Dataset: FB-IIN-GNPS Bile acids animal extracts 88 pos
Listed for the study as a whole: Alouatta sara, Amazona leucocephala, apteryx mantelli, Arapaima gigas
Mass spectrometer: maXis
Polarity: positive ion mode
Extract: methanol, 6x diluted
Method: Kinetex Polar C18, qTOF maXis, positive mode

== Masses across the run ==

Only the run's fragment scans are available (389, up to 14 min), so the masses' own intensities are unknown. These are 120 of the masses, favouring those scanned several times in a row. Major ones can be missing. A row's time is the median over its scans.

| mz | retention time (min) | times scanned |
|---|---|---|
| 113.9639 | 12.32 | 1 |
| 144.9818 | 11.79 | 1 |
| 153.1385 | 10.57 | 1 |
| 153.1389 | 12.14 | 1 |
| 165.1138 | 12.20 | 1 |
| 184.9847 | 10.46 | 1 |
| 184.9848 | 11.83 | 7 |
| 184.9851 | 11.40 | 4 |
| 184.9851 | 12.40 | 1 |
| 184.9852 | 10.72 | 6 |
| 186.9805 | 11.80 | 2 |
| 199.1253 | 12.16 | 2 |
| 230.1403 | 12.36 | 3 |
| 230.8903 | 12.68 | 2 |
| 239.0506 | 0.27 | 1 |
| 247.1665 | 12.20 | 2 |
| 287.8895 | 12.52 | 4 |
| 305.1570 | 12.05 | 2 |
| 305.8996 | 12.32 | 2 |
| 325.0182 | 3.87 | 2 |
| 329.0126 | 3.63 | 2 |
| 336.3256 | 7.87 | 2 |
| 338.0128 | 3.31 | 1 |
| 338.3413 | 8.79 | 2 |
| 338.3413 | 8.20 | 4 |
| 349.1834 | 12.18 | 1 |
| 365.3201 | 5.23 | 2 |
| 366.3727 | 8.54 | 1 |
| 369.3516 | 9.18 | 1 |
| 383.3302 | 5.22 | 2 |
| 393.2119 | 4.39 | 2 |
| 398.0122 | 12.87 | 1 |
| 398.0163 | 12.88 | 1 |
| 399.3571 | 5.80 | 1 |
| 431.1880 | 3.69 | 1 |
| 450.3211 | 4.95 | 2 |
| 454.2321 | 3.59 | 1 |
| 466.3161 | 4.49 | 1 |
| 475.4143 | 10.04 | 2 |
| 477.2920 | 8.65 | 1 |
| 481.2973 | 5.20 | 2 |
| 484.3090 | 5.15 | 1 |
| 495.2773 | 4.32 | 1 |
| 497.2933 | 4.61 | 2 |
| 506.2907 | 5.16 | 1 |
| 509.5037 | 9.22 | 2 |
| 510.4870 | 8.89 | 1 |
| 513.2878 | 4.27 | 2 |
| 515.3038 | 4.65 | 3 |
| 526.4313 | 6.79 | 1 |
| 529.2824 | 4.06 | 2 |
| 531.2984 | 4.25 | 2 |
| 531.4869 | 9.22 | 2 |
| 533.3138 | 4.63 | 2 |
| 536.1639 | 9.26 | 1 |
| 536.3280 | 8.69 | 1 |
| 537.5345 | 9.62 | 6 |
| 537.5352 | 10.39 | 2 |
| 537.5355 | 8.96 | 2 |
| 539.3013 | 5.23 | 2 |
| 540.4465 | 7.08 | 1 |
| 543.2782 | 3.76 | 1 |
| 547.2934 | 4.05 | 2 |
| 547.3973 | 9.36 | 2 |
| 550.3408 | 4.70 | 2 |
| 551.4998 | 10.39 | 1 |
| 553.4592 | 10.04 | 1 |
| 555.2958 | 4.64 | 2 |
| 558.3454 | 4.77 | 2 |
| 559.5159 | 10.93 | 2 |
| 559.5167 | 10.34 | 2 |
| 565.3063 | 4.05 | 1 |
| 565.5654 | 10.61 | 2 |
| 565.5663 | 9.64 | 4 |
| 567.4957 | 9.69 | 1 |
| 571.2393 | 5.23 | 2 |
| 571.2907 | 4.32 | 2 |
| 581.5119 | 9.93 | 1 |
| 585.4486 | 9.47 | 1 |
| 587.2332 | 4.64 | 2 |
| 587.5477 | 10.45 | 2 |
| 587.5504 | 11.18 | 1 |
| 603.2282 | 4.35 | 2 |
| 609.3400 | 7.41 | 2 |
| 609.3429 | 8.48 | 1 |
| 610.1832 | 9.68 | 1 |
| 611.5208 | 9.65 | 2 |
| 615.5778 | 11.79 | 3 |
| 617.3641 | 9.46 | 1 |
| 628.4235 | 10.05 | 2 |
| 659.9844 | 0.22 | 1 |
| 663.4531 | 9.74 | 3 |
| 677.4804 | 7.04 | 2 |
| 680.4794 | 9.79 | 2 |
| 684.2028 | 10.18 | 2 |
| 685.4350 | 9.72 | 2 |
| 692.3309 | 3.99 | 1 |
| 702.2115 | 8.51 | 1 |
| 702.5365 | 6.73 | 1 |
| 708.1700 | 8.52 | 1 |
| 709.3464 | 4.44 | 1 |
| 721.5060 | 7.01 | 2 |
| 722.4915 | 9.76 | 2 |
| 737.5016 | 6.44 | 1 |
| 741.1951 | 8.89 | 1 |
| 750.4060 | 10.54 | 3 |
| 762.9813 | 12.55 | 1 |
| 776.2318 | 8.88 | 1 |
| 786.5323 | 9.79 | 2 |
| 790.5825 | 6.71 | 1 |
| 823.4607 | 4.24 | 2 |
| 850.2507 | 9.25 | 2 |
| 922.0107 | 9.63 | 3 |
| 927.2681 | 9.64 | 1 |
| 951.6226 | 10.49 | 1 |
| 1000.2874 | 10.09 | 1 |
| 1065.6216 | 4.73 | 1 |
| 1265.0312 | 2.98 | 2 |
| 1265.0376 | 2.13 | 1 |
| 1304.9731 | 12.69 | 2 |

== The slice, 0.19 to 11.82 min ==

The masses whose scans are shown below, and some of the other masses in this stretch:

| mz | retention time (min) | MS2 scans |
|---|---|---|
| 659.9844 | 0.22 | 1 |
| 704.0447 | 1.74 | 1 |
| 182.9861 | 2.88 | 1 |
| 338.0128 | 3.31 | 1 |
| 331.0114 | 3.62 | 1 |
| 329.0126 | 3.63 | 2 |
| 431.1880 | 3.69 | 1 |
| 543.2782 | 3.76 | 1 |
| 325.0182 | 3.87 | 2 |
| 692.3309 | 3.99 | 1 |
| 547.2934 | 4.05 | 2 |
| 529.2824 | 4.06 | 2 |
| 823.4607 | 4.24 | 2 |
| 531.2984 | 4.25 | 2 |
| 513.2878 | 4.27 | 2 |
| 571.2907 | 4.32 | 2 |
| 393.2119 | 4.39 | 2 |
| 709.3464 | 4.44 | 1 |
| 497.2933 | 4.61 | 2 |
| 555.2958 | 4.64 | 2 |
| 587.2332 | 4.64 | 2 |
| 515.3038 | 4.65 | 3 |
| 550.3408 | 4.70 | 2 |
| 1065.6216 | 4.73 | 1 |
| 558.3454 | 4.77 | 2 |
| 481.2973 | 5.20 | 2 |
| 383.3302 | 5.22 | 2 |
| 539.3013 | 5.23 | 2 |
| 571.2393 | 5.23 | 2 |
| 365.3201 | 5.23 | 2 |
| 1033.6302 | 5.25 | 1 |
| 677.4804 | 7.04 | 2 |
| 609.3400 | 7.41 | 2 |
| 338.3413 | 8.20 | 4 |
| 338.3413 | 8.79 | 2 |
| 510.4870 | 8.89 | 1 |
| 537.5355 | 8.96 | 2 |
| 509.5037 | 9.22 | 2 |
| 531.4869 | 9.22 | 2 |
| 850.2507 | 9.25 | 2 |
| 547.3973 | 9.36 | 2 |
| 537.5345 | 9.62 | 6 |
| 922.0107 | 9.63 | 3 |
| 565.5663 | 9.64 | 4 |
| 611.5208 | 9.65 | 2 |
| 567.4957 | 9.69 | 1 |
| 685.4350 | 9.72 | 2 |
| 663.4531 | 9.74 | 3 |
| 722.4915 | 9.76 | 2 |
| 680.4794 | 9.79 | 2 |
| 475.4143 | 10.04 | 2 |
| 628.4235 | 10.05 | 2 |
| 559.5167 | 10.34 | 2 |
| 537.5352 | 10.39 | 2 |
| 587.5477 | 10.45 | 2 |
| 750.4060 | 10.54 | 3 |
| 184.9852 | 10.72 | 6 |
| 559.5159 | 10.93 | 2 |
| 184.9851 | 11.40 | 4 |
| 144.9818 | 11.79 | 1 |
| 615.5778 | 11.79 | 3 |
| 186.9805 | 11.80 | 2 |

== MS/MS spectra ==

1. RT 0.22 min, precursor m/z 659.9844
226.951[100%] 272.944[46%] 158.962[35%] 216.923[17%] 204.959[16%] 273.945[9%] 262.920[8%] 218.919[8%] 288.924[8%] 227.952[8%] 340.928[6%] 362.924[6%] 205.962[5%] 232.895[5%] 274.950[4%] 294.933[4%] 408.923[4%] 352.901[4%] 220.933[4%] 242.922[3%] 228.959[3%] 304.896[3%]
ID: Reads as inorganic or metal-containing ion. (p = 0.80)

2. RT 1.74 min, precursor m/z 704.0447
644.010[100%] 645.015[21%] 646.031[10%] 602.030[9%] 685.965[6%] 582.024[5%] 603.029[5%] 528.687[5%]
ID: Formula only (level 4): C19H21ClF3N3O20, [M+H]+.
Peaks:
603.029 = C16H19ClF3N2O17+
644.010 = C18H18ClF3NO19+ loss of CH4N2O
646.031 = C17H21ClF2N2O20+•

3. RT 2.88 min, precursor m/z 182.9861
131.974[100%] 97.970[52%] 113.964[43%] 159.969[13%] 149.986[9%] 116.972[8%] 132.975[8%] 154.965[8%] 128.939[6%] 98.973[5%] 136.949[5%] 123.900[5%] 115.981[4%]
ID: Reads as inorganic or metal-containing ion. (p = 0.80)

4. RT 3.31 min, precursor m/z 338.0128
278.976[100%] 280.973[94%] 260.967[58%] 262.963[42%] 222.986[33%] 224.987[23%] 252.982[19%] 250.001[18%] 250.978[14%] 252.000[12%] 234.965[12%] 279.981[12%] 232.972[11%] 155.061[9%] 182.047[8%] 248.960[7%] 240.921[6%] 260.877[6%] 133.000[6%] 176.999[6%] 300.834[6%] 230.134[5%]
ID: Ion formula probably C13H13BrN3O3+.

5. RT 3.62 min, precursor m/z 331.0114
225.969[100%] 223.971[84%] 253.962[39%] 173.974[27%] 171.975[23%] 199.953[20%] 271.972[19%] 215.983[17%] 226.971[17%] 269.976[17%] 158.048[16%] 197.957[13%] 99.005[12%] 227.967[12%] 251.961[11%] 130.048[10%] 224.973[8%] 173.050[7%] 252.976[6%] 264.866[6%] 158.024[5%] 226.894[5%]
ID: Reads as inorganic or metal-containing ion. (p = 0.65)

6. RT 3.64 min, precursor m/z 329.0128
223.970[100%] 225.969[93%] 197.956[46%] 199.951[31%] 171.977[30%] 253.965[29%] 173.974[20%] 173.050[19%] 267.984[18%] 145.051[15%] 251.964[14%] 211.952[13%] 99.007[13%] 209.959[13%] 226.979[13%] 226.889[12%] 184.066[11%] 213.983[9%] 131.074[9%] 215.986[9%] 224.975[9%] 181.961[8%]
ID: Ion formula probably C12H14BrN2O4+.

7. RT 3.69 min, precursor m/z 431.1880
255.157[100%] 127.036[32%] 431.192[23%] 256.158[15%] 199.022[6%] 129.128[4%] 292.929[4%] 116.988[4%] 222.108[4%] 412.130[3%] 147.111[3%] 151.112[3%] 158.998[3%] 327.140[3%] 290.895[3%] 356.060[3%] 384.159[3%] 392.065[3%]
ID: Ion formula probably C18H32NaO10+. (p = 0.83).
Peaks:
127.036 = C4H8NaO3+
129.128 = C8H17O+
199.022 = C6H8NaO6+
255.157 = C12H24NaO4+
431.192 = precursor

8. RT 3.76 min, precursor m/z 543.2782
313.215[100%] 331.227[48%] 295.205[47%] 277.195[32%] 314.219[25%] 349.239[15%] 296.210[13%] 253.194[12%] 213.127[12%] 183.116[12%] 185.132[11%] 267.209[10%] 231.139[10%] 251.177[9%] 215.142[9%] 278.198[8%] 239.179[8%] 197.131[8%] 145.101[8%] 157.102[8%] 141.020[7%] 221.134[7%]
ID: Likely formula C27H42O11 ([M+H]+, ion C27H43O11+). (p = 0.86). Likely class: Steroids and steroid derivatives.
Chance of each structure for C27H42O11 [M+H]+:
CC12CCC(OC3OC(C(=O)O)C(O)C(O)C3O)CC1CCC1C2C(O)CC2(C)C1CCC2(O)C(=O)CO 8%
CC12CCC(O)CC1CCC1C2C(O)CC2(C)C1CCC2(O)C(=O)COC1OC(C(=O)O)C(O)C(O)C1O 7%
none of these 85%
Peaks:
145.101 = C11H13+
157.102 = C12H13+
183.116 = C14H15+
185.132 = C14H17+
213.127 = C15H17O+
215.142 = C15H19O+
239.179 = C18H23+
253.194 = C19H25+
267.209 = C20H27+
277.195 = C21H25+
295.205 = C21H27O+
313.215 = C21H29O2+
331.227 = C21H31O3+

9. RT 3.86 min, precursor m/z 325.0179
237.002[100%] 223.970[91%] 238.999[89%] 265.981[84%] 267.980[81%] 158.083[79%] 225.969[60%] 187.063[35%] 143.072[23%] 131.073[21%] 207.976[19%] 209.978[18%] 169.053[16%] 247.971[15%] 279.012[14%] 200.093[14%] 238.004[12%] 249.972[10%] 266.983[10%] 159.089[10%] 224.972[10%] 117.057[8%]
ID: Likely formula C13H13BrN2O3 ([M+H]+, ion C13H14BrN2O3+). (p = 0.99).
Chance of each structure for C13H13BrN2O3 [M+H]+:
2-acetamido-3-(6-bromo-1H-indol-3-yl)propanoic acid, CC(=O)NC(Cc1c[nH]c2cc(Br)ccc12)C(=O)O 7%
2-acetamido-3-(4-bromo-1H-indol-3-yl)propanoic acid, CC(=O)NC(Cc1c[nH]c2cccc(Br)c12)C(=O)O 4%
2-acetamido-3-(5-bromo-1H-indol-3-yl)propanoic acid, CC(=O)NC(Cc1c[nH]c2ccc(Br)cc12)C(=O)O (in silico) 3%
none of these 86%
Peaks:
131.073 = C9H9N+•
143.072 = C10H9N+•
158.083 = C10H10N2+•
187.063 = C11H9NO2+•
207.976 = C9H7BrN+
209.978 = C8H7BrN2+•
223.970 = C9H7BrNO+
237.002 = C10H10BrN2+ loss of C3H4O3
265.981 = C11H9BrNO2+ loss of C2H5NO
279.012 = C12H12BrN2O+ loss of CH2O2

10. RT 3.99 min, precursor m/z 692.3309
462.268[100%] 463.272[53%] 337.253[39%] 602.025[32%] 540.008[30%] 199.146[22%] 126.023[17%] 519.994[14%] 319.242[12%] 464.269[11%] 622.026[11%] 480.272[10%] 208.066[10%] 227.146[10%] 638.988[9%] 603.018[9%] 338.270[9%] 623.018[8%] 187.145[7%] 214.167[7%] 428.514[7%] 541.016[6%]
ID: Likely formula C32H53NO13S ([M+H]+, ion C32H54NO13S+). (p = 0.96). Likely class: Steroids and steroid derivatives.
Chance of each structure for C32H53NO13S [M+H]+:
CC(CCC(=O)NCCS(=O)(=O)O)C1CCC2C3C(O)CC4CC(OC5OC(C(=O)O)C(O)C(O)C5O)CCC4(C)C3CC(O)C12C (in silico) 12%
none of these 88%
Peaks:
227.146 = C13H23OS+
319.242 = C24H31+
337.253 = C24H33O+
338.270 = C20H36NO3+
463.272 = C23H43O7S+

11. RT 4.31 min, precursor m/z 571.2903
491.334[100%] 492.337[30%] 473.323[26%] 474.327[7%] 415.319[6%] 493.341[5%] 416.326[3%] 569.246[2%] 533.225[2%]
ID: Likely formula C27H48O9S ([M+Na]+, ion C27H48NaO9S+). (p = 0.99).
Peaks:
473.323 = C27H46NaO5+ loss of H2O4S
491.334 = C27H48NaO6+ loss of SO3

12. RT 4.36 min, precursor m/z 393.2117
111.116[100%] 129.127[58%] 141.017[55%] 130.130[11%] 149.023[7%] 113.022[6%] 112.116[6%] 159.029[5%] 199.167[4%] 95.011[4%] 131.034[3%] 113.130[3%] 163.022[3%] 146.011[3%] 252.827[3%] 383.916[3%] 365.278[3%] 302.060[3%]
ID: By mass alone: 129.127 C8H17O+, 111.116 C8H15+.

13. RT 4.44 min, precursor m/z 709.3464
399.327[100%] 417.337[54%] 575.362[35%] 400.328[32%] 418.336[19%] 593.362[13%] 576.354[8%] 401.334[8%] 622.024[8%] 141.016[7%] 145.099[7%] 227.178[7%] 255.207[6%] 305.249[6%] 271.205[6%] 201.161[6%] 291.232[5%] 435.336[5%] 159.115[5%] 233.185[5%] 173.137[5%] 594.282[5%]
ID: Likely formula C33H56O14S ([M+H]+, ion C33H57O14S+). (p = 0.82).
Peaks:
271.205 = C19H27O+
291.232 = C19H31O2+
305.249 = C17H37O2S+
399.327 = C24H47O2S+
417.337 = C24H49O3S+

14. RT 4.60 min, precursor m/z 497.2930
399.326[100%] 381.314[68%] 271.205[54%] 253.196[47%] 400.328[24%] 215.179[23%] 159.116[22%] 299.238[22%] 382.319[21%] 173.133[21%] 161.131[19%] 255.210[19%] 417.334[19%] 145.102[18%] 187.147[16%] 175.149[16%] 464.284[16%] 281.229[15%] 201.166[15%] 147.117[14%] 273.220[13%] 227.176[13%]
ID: The ion is C27H45O6S+. Another ion of the same compound would help confirm this. (p = 0.96).
Peaks:
147.117 = C11H15+
159.116 = C12H15+
161.131 = C12H17+
187.147 = C14H19+
201.166 = C12H25S+
215.179 = C16H23+
255.210 = C19H27+
271.205 = C19H27O+
273.220 = C19H29O+
281.229 = C18H33S+
399.326 = C27H43O2+ loss of H2O4S
417.334 = C27H45O3+ loss of SO3

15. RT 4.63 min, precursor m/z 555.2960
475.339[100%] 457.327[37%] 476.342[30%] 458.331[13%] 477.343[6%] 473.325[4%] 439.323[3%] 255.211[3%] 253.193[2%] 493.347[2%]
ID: Likely formula C27H48O8S ([M+Na]+, ion C27H48NaO8S+). (p = 0.98). Likely class: Steroids and steroid derivatives.
Peaks:
457.327 = C27H46NaO4+ loss of H2O4S
475.339 = C27H48NaO5+ loss of SO3

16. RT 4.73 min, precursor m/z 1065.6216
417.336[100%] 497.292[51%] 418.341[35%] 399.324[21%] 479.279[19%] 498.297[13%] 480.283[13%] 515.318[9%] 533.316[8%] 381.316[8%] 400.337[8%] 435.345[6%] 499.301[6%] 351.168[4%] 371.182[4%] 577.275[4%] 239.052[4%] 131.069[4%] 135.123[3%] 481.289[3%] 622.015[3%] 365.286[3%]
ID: The ion is C54H97O16S2+. (p = 1.00).
Chance of each structure for C27H48O8S [2M+H]+:
5b-Cyprinol sulfate, CC(CCCC(CO)COS(=O)(=O)O)C1CCC2C3C(O)CC4CC(O)CCC4(C)C3CC(O)C12C 24%
CC(CCCC(CO)COS(=O)(=O)O)C1CCC2C3C(O)CC4CC(O)CCC4(C)C3C(O)CC12C 7%
CC(CCCC(C)(O)COS(=O)(=O)O)C1CCC2C3C(O)CC4CC(O)CCC4(C)C3CC(O)C12C 3%
none of these 66%
Peaks:
371.182 = C26H27S+
381.316 = C27H41O+
399.324 = C27H43O2+
417.336 = C27H45O3+
435.345 = C27H47O4+
480.283 = C34H40S+•
497.292 = C27H45O6S+
515.318 = C31H47O4S+

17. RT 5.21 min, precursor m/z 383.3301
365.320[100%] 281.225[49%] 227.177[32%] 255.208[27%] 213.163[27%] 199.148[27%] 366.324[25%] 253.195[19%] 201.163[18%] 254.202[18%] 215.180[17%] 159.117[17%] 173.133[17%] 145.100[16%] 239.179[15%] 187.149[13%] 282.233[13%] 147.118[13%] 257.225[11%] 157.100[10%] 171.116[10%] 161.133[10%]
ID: The ion is C27H43O+. (p = 1.00).
Peaks:
145.100 = C11H13+
157.100 = C12H13+
159.117 = C12H15+
161.133 = C12H17+
171.116 = C13H15+
173.133 = C13H17+
199.148 = C15H19+
201.163 = C15H21+
213.163 = C16H21+
215.180 = C16H23+
239.179 = C18H23+
253.195 = C19H25+
254.202 = C19H26+•
282.233 = C21H30+•
365.320 = C27H41+ loss of H2O

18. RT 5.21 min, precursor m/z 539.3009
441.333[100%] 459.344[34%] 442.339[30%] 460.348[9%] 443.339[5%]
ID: Likely formula C27H48O7S ([M+Na]+, ion C27H48NaO7S+). (p = 0.99).
Peaks:
441.333 = C27H46NaO3+ loss of H2O4S
459.344 = C27H48NaO4+ loss of SO3

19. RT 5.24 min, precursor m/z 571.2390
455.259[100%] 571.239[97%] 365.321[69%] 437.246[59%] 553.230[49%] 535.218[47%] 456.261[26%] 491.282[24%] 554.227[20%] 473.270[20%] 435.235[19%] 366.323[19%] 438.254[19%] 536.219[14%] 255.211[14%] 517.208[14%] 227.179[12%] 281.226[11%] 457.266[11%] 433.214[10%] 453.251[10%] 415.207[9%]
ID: Precursor loses 2 H2O to 535.218, 3 H2O to 517.208, SO3 to 491.282.

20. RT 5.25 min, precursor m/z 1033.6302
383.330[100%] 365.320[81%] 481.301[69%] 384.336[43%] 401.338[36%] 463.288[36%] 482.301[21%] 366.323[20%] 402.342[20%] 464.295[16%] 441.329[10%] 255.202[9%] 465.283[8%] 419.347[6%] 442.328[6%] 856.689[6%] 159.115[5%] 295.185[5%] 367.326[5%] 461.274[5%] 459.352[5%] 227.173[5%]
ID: Ion formula probably C54H97O14S2+. (p = 0.57).
Peaks:
365.320 = C27H41+
383.330 = C27H43O+
384.336 = C27H44O+•
464.295 = C27H44O4S+•

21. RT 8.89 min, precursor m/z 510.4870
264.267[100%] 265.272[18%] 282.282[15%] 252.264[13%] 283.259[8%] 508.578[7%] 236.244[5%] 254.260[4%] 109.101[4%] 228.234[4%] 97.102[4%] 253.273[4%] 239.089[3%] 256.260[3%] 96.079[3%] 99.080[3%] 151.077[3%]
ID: [M+H]+ of Cer 32:1;O2, C32H63NO3. This scan alone may not settle the call. (p = 0.90).
Peaks:
264.267 = C18H34N+

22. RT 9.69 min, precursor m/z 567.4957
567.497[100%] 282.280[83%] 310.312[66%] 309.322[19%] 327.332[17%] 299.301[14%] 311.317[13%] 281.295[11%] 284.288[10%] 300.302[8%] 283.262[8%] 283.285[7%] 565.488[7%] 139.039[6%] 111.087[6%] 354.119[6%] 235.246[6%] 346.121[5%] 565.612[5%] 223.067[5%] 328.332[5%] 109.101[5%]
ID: By mass alone: 139.039 C7H7O3+, 109.101 C8H13+.

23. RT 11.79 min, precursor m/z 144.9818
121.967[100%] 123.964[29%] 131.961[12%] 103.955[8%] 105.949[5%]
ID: Reads as inorganic or metal-containing ion. (p = 0.80)

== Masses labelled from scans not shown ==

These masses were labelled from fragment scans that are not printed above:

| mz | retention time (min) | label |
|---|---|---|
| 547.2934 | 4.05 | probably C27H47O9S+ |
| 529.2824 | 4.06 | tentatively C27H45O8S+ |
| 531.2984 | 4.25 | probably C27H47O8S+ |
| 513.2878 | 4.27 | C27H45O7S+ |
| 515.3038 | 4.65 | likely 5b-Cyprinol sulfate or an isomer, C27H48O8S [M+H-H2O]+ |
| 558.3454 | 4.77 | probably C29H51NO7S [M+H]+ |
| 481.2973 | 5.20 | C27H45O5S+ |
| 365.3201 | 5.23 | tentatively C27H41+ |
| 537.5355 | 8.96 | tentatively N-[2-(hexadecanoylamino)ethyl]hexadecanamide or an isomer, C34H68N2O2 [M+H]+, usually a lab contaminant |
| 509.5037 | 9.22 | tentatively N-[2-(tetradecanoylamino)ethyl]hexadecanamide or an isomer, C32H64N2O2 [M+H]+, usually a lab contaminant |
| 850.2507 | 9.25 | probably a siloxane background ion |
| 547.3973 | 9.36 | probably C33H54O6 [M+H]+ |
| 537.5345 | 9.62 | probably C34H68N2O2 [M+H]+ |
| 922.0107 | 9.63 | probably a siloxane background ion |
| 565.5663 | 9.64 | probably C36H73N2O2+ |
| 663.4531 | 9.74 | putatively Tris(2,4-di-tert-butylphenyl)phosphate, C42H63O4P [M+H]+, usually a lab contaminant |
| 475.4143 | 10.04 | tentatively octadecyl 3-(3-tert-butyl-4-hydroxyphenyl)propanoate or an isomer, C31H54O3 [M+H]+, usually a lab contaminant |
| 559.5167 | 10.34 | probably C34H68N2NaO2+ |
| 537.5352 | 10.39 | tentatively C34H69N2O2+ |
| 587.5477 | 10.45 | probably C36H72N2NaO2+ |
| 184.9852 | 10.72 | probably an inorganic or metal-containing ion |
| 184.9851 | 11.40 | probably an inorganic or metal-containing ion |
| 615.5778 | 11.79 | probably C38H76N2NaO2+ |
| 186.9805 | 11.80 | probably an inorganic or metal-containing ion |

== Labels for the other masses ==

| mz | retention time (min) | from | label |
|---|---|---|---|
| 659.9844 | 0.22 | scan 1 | probably an inorganic or metal-containing ion |
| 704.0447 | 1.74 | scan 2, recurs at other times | probably C19H21ClF3N3O20 [M+H]+ (perhaps background, or a peak's tail) |
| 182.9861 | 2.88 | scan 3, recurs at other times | probably an inorganic or metal-containing ion (perhaps background, or a peak's tail) |
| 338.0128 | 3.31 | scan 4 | tentatively C13H13BrN3O3+ |
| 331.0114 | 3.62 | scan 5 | probably an inorganic or metal-containing ion |
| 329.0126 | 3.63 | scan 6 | tentatively C12H14BrN2O4+ |
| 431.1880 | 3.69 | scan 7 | tentatively C18H32NaO10+ |
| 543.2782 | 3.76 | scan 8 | probably C27H42O11 [M+H]+ |
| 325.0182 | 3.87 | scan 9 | probably C13H13BrN2O3 [M+H]+ |
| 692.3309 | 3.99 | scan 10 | probably C32H53NO13S [M+H]+ |
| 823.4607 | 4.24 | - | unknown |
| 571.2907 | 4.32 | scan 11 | probably C27H48O9S [M+Na]+ |
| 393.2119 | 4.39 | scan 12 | unknown |
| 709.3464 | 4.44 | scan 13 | probably C33H56O14S [M+H]+ |
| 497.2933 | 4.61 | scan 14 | probably C27H45O6S+ |
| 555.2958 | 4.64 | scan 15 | probably C27H48O8S [M+Na]+ |
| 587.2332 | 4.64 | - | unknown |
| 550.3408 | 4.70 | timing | probably [M+NH4]+ of the molecule that gives 555.2958 (C27H48O8S) |
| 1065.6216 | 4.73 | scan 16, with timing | probably [2M+H]+ of the molecule that gives 515.3038 (likely 5b-Cyprinol sulfate or an isomer) |
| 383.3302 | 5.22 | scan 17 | C27H43O+ |
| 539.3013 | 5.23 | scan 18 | probably C27H48O7S [M+Na]+ |
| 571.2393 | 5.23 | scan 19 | unknown |
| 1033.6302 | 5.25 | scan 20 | tentatively C54H97O14S2+ |
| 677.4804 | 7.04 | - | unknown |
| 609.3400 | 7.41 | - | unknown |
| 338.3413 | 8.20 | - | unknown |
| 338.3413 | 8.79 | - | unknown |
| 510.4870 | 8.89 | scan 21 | likely Cer 32:1;O2, C32H63NO3 [M+H]+ |
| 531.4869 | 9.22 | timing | probably [M+Na]+ of the molecule that gives 509.5037 (C32H64N2O2), usually a lab contaminant |
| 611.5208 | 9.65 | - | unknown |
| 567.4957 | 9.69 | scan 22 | unknown |
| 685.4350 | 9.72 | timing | probably [M+Na]+ of the molecule that gives 663.4531 (putatively Tris(2,4-di-tert-butylphenyl)phosphate), usually a lab contaminant |
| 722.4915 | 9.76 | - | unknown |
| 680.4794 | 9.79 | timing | probably [M+NH4]+ of the molecule that gives 663.4531 (putatively Tris(2,4-di-tert-butylphenyl)phosphate), usually a lab contaminant |
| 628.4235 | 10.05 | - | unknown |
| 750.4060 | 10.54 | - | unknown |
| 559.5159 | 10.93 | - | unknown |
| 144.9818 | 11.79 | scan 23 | probably an inorganic or metal-containing ion |

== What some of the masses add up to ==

- At 4.64 min, 2 masses probably come from one molecule, C27H48O8S: 555.2958 [M+Na]+ and 550.3408 [M+NH4]+.
- At 4.65 min, 2 masses probably come from one molecule, likely 5b-Cyprinol sulfate or an isomer (C27H48O8S): 515.3038 [M+H-H2O]+ and 1065.6216 [2M+H]+.
- At 9.22 min, 2 masses probably come from one molecule, tentatively N-[2-(tetradecanoylamino)ethyl]hexadecanamide or an isomer (C32H64N2O2), usually a lab contaminant: 509.5037 [M+H]+ and 531.4869 [M+Na]+.
- At 9.74 min, 3 masses probably come from one molecule, putatively Tris(2,4-di-tert-butylphenyl)phosphate (C42H63O4P), usually a lab contaminant: 663.4531 [M+H]+, 685.4350 [M+Na]+ and 680.4794 [M+NH4]+.